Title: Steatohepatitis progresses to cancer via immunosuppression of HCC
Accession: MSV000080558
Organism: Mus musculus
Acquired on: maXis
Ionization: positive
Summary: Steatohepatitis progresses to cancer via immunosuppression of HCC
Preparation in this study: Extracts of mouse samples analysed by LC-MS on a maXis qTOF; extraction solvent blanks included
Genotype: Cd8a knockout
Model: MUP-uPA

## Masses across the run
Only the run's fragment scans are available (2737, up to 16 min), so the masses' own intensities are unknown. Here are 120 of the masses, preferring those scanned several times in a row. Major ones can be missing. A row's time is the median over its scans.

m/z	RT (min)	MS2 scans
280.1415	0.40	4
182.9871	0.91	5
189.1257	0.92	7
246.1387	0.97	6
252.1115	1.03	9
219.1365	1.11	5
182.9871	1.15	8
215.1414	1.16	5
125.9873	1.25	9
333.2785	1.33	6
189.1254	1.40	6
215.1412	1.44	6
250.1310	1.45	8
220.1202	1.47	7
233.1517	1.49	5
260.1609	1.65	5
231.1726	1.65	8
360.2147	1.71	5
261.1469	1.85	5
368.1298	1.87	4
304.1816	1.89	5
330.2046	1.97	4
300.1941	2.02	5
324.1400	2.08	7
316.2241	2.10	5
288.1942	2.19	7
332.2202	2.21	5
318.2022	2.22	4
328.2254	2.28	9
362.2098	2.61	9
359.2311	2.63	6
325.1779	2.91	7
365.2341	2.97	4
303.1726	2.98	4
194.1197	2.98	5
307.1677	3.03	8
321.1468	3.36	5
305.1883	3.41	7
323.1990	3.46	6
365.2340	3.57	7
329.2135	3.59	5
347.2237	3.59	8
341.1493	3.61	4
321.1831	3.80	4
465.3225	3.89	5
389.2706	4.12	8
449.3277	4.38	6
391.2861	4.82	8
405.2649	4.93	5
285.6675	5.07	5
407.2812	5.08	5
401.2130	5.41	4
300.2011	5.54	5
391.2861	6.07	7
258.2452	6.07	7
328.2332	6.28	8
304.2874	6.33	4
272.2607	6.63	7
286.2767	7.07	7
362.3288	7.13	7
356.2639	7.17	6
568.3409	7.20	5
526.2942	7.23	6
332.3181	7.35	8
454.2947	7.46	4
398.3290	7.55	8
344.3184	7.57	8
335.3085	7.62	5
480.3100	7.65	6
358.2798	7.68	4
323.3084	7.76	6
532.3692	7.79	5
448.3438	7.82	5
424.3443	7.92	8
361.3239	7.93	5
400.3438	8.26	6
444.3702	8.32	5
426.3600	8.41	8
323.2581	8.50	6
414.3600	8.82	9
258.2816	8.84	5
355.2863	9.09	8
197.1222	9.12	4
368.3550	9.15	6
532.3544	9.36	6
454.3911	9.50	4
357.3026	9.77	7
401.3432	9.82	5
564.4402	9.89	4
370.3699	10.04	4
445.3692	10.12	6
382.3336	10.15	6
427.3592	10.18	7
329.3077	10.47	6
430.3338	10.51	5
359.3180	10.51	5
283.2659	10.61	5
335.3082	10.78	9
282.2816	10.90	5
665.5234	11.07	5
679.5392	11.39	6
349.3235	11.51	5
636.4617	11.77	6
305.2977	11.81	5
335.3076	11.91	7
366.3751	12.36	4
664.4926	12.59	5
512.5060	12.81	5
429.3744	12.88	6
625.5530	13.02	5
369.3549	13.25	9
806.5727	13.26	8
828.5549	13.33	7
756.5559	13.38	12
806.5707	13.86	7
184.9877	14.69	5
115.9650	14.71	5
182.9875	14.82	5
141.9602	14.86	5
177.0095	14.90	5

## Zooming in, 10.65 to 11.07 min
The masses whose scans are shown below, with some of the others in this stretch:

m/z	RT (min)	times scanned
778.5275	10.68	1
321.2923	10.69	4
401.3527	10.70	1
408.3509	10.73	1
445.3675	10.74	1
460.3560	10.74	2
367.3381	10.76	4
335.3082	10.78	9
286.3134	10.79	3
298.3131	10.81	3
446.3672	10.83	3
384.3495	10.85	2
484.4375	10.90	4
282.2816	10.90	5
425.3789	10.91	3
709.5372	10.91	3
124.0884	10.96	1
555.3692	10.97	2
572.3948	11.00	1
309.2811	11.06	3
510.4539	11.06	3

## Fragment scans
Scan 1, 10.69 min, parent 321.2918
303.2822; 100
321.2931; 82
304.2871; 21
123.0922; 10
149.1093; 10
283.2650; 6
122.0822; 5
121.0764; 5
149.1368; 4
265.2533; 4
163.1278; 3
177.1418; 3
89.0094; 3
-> Best ion formula, uncertain: C20H37N2O+. (p = 0.78).
Assigned peaks:
321.2931 = C20H37N2O+ precursor
303.2822 = C20H35N2+ (loss of H2O)
149.1093 = C9H13N2+
123.0922 = C7H11N2+
121.0764 = C7H9N2+
Ranked candidates for C20H36N2O [M+H]+:
17-(1H-imidazol-2-yl)heptadec-9-en-7-ol, CCCCCCC(O)CC=CCCCCCCCc1ncc[nH]1 18%
other 82%

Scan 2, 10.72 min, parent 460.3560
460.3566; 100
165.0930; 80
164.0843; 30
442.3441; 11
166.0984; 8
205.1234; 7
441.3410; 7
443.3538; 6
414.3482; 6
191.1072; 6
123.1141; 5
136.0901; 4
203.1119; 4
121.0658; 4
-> Neutral losses: H2O to 442.3441. Tentative formulas, best first: C27H46N3O3+, score 0.67; C25H51NO4P+, score 0.26. If right, neutral C27H45N3O3, [M+H]+. Under C27H46N3O3+: fragment formulas: 442.3441 C27H44N3O2+, 414.3482 C26H44N3O+, 205.1234 C13H17O2+, 191.1072 C12H15O2+, 165.0930 C10H13O2+, 121.0658 C8H9O+. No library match.

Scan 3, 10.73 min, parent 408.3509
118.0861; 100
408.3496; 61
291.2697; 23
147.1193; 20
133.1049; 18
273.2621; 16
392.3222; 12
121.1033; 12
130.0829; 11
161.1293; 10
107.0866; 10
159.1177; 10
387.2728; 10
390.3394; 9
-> Best ion formula, uncertain: C25H46NO3+. (p = 0.87).
Assigned peaks:
408.3496 = C25H46NO3+ precursor
392.3222 = C24H42NO3+ (loss of CH4)
390.3394 = C25H44NO2+ (loss of H2O)
291.2697 = C20H35O+
273.2621 = C20H33+
159.1177 = C12H15+
147.1193 = C11H15+
121.1033 = C9H13+
118.0861 = C5H12NO2+
107.0866 = C8H11+

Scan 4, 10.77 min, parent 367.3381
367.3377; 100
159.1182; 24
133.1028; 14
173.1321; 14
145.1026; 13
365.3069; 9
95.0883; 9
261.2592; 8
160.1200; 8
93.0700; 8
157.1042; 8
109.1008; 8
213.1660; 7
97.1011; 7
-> Ion formula C27H43+; adduct and structure open. (p = 0.97).
Assigned peaks:
367.3377 = C27H43+ precursor
261.2592 = C19H33+
213.1660 = C16H21+
173.1321 = C13H17+
159.1182 = C12H15+
157.1042 = C12H13+
145.1026 = C11H13+
133.1028 = C10H13+
109.1008 = C8H13+
97.1011 = C7H13+
93.0700 = C7H9+
Ranked candidates:
4beta-hydroxy-cholesterol (LMST01010014), CC(C)CCCC(C)C1CCC2C3CC=C4C(O)C(O)CCC4(C)C3CCC12C as [M+H-2H2O]+ 10%
20S-Hydroxycholesterol, CC(C)CCCC(C)(O)C1CCC2C3CC=C4CC(O)CCC4(C)C3CCC21C as [M+H-2H2O]+ 4%
CC(C)CCCC(C)C1CCC2C3C=CC4=CC=CCC4(C)C3CCC12C as [M+H]+ 4%
CC(C)=CCCC(C)C1CCC2C3CC=C4C=CCCC4(C)C3CCC12C as [M+H]+ 3%
other 79%

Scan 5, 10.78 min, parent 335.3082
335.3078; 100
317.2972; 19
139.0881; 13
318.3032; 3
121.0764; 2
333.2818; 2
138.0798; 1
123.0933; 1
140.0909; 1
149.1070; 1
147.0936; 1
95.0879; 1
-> Best ion formula, uncertain: C21H39N2O+. (p = 0.75).
Assigned peaks:
335.3078 = C21H39N2O+ precursor
317.2972 = C21H37N2+ (loss of H2O)
139.0881 = C7H11N2O+
123.0933 = C7H11N2+
121.0764 = C7H9N2+

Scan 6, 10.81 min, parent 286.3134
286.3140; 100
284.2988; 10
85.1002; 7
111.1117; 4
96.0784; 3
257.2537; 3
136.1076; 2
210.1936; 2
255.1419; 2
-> Best ion formula, uncertain: C18H40NO+. A better scan would help confirm this.

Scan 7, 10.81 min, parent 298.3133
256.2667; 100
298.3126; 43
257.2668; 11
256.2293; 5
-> Likely formula C19H39NO ([M+H]+, ion C19H40NO+). A better scan would help confirm this. (p = 0.92).
Assigned peaks:
298.3126 = C19H40NO+ precursor
256.2667 = C16H34NO+ (loss of C3H6)

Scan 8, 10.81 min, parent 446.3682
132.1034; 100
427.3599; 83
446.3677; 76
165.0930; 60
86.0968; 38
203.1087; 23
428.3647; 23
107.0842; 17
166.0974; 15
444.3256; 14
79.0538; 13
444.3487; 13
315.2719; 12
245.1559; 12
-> By mass alone: 86.0968 C5H12N+. Possible markers: 86.0968 (leucine or isoleucine immonium). Formula: undetermined. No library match.

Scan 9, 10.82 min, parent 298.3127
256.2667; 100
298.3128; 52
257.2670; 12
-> Likely formula C19H39NO ([M+H]+, ion C19H40NO+). A better scan would help confirm this. (p = 0.92).
Assigned peaks:
298.3128 = C19H40NO+ precursor
256.2667 = C16H34NO+ (loss of C3H6)

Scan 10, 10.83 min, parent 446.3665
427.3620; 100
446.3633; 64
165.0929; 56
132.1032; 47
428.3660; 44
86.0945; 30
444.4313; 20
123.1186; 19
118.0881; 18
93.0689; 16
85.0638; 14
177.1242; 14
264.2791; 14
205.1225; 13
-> By mass alone: 123.1186 C9H15+, 118.0881 C5H12NO2+. Formula: undetermined. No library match.

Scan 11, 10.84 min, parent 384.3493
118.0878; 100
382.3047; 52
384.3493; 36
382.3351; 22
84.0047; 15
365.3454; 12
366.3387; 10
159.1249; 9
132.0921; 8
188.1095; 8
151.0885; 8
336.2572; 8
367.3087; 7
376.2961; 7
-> Ion formula C23H46NO3+; adduct and structure open. (p = 0.93).
Assigned peaks:
384.3493 = C23H46NO3+ precursor
366.3387 = C23H44NO2+ (loss of H2O)
118.0878 = C5H12NO2+
Ranked candidates for C23H45NO3 [M+H]+:
2-(octadecanoylamino)pentanoic acid, CCCCCCCCCCCCCCCCCC(=O)NC(CCC)C(=O)O 19%
N-Stearoyl valine, CCCCCCCCCCCCCCCCCC(=O)NC(C(=O)O)C(C)C 4%
other 77%

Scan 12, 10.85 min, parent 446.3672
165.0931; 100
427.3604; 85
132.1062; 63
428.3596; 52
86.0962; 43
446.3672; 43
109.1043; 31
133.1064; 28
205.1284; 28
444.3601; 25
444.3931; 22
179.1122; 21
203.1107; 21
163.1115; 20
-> Best ion formula, uncertain: C28H48NO3+.

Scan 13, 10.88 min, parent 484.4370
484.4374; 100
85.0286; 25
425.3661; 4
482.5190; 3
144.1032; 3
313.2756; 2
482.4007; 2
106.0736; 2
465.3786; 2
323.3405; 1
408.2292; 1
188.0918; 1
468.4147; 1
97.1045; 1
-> CAR 22:0, C29H57NO4, [M+H]+; acylcarnitine by its class-specific fragments. The spectrum gives chain length, not branching or attachment site.
Assigned peaks:
484.4374 = C29H58NO4+ precursor
425.3661 = C26H49O4+ (loss of C3H9N)
313.2756 = C19H37O3+
188.0918 = C8H14NO4+
144.1032 = C7H14NO2+
85.0286 = C4H5O2+

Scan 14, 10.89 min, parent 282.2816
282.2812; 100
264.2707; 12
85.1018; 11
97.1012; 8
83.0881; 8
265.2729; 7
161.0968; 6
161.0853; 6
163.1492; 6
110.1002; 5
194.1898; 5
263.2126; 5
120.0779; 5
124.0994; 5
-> Ion formula C18H36NO+; adduct and structure open.

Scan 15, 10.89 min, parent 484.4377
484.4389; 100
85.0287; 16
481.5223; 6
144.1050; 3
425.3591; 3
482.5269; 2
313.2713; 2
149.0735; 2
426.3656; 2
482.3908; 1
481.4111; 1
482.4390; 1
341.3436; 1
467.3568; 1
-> Ion formula C29H58NO4+; adduct and structure open. (p = 0.98).
Assigned peaks:
484.4389 = C29H58NO4+ precursor
426.3656 = C25H48NO4+ (loss of C4H10)
341.3436 = C22H45O2+
85.0287 = C4H5O2+

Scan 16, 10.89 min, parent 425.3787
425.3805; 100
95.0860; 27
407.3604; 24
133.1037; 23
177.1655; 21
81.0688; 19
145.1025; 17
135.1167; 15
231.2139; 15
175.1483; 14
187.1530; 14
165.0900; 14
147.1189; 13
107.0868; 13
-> Ion formula C30H49O+; adduct and structure open. (p = 0.90).
Assigned peaks:
425.3805 = C30H49O+ precursor
231.2139 = C17H27+
177.1655 = C13H21+
175.1483 = C13H19+
147.1189 = C11H15+
145.1025 = C11H13+
135.1167 = C10H15+
133.1037 = C10H13+
107.0868 = C8H11+
95.0860 = C7H11+
81.0688 = C6H9+

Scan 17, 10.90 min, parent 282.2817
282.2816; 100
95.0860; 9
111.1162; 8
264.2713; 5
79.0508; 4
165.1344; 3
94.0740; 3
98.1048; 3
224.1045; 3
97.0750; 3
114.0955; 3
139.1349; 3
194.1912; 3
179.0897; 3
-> Likely formula C18H35NO ([M+H]+, ion C18H36NO+). (p = 0.84).
Assigned peaks:
282.2816 = C18H36NO+ precursor
264.2713 = C18H34N+ (loss of H2O)
194.1912 = C13H24N+ (loss of C5H12O)
111.1162 = C8H15+
95.0860 = C7H11+

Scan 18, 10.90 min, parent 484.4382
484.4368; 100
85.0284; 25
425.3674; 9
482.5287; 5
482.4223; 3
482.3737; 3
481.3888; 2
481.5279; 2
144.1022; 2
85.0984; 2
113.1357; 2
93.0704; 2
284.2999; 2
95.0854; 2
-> Lipid: CAR 22:0 (C29H57NO4, [M+H]+). Branching and the place of the chain on the backbone are not determined.
Assigned peaks:
484.4368 = C29H58NO4+ precursor
425.3674 = C26H49O4+ (loss of C3H9N)
284.2999 = C18H38NO+
144.1022 = C7H14NO2+
95.0854 = C7H11+
93.0704 = C7H9+
85.0284 = C4H5O2+

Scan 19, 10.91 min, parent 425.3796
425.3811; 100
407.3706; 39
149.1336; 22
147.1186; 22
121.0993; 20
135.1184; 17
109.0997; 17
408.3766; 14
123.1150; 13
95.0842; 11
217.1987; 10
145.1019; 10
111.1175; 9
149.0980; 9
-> Ion formula C30H49O+; adduct and structure open. (p = 1.00).
Assigned peaks:
425.3811 = C30H49O+ precursor
407.3706 = C30H47+ (loss of H2O)
217.1987 = C16H25+
149.1336 = C11H17+
149.0980 = C10H13O+
147.1186 = C11H15+
145.1019 = C11H13+
135.1184 = C10H15+
111.1175 = C8H15+

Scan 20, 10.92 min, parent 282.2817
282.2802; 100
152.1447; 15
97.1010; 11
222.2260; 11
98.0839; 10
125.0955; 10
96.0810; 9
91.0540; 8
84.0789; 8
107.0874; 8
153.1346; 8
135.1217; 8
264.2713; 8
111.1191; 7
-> Best ion formula, uncertain: C18H36NO+. (p = 0.83).
Assigned peaks:
282.2802 = C18H36NO+ precursor
264.2713 = C18H34N+ (loss of H2O)
222.2260 = C15H28N+ (loss of C3H8O)
152.1447 = C10H18N+
125.0955 = C8H13O+
111.1191 = C8H15+
107.0874 = C8H11+
97.1010 = C7H13+
96.0810 = C6H10N+
91.0540 = C7H7+

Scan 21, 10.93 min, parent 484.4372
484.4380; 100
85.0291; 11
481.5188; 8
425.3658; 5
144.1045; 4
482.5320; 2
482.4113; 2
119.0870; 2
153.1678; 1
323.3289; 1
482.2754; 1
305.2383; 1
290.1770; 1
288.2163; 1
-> Fragments are those of a acylcarnitine. Mass fits CAR 22:0, C29H57NO4, as [M+H]+.
Assigned peaks:
484.4380 = C29H58NO4+ precursor
425.3658 = C26H49O4+ (loss of C3H9N)
288.2163 = C15H30NO4+
144.1045 = C7H14NO2+
119.0870 = C9H11+
85.0291 = C4H5O2+

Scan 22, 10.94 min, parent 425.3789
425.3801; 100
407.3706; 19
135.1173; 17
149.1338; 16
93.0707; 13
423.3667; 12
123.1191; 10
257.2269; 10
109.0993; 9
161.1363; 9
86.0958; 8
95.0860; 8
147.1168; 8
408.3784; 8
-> Neutral losses: H2O to 407.3706. By mass alone: 123.1191 C9H15+, 86.0958 C5H12N+. Possible markers: 86.0958 (leucine or isoleucine immonium). Tentative formulas, best first: C25H49N2O3+, score 0.14. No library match.

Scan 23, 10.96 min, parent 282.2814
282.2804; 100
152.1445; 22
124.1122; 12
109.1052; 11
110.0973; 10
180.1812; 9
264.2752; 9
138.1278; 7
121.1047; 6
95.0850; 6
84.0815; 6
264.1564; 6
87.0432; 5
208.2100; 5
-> Best ion formula, uncertain: C18H36NO+.

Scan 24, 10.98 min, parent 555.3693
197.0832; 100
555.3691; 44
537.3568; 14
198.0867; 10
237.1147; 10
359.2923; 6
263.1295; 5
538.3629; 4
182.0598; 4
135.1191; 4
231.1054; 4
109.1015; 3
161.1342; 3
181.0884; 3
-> Ion formula C34H51O6+; adduct and structure open. A better scan would help confirm this. (p = 0.92).
Assigned peaks:
555.3691 = C34H51O6+ precursor
537.3568 = C34H49O5+ (loss of H2O)
263.1295 = C15H19O4+
237.1147 = C13H17O4+
197.0832 = C10H13O4+
135.1191 = C10H15+

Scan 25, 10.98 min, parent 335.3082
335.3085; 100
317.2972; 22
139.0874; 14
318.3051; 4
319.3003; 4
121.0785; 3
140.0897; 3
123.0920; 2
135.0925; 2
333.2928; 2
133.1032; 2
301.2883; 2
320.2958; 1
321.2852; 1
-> Best ion formula, uncertain: C21H39N2O+. A better scan would help confirm this. (p = 0.76).
Assigned peaks:
335.3085 = C21H39N2O+ precursor
317.2972 = C21H37N2+ (loss of H2O)
139.0874 = C7H11N2O+
135.0925 = C8H11N2+
133.1032 = C10H13+
123.0920 = C7H11N2+
121.0785 = C7H9N2+

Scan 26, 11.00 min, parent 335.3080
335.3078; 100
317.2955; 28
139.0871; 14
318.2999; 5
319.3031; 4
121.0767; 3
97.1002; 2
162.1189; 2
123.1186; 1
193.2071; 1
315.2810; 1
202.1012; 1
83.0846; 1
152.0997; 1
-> Best ion formula, uncertain: C21H39N2O+. A better scan would help confirm this. (p = 0.78).
Assigned peaks:
335.3078 = C21H39N2O+ precursor
317.2955 = C21H37N2+ (loss of H2O)
139.0871 = C7H11N2O+
123.1186 = C9H15+
121.0767 = C7H9N2+
97.1002 = C7H13+
83.0846 = C6H11+
Ranked candidates for C21H38N2O [M+H]+:
1-(1H-imidazol-2-yl)-2-tetradecylcyclobutan-1-ol, CCCCCCCCCCCCCCC1CCC1(O)c1ncc[nH]1 10%
other 90%

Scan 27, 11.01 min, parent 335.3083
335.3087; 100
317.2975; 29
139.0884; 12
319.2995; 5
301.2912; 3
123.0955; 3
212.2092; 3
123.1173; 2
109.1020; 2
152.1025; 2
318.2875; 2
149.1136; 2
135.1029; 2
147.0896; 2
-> Best ion formula, uncertain: C21H39N2O+. A better scan would help confirm this. (p = 0.82).
Assigned peaks:
335.3087 = C21H39N2O+ precursor
317.2975 = C21H37N2+ (loss of H2O)
139.0884 = C7H11N2O+
123.1173 = C9H15+
109.1020 = C8H13+

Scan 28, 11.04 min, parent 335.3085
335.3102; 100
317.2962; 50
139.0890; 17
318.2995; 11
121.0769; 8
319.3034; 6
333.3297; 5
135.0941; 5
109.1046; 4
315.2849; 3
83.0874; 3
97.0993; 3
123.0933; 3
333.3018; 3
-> Best ion formula, uncertain: C21H39N2O+. A better scan would help confirm this. (p = 0.75).
Assigned peaks:
335.3102 = C21H39N2O+ precursor
317.2962 = C21H37N2+ (loss of H2O)
139.0890 = C7H11N2O+
135.0941 = C8H11N2+
123.0933 = C7H11N2+
121.0769 = C7H9N2+
83.0874 = C6H11+
Ranked candidates for C21H38N2O [M+H]+:
1-(1H-imidazol-2-yl)-2-tetradecylcyclobutan-1-ol, CCCCCCCCCCCCCCC1CCC1(O)c1ncc[nH]1 10%
other 90%

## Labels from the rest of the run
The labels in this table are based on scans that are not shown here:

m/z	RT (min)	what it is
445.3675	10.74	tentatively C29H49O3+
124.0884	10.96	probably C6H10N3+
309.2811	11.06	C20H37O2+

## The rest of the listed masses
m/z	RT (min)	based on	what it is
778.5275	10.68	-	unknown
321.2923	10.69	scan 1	tentatively C20H37N2O+
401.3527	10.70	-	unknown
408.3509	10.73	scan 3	tentatively C25H46NO3+
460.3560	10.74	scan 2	unknown
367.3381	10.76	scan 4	C27H43+
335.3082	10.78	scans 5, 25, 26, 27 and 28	tentatively C21H39N2O+
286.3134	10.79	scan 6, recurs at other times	tentatively C18H40NO+ (perhaps background, or a peak's tail)
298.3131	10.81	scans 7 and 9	probably C19H39NO [M+H]+
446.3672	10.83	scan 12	tentatively C28H48NO3+
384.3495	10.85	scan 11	C23H46NO3+
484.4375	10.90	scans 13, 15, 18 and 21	CAR 22:0, C29H57NO4 [M+H]+
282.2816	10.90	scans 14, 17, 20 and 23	probably C18H35NO [M+H]+
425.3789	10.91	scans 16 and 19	C30H49O+
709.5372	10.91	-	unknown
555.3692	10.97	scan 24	probably C34H51O6+
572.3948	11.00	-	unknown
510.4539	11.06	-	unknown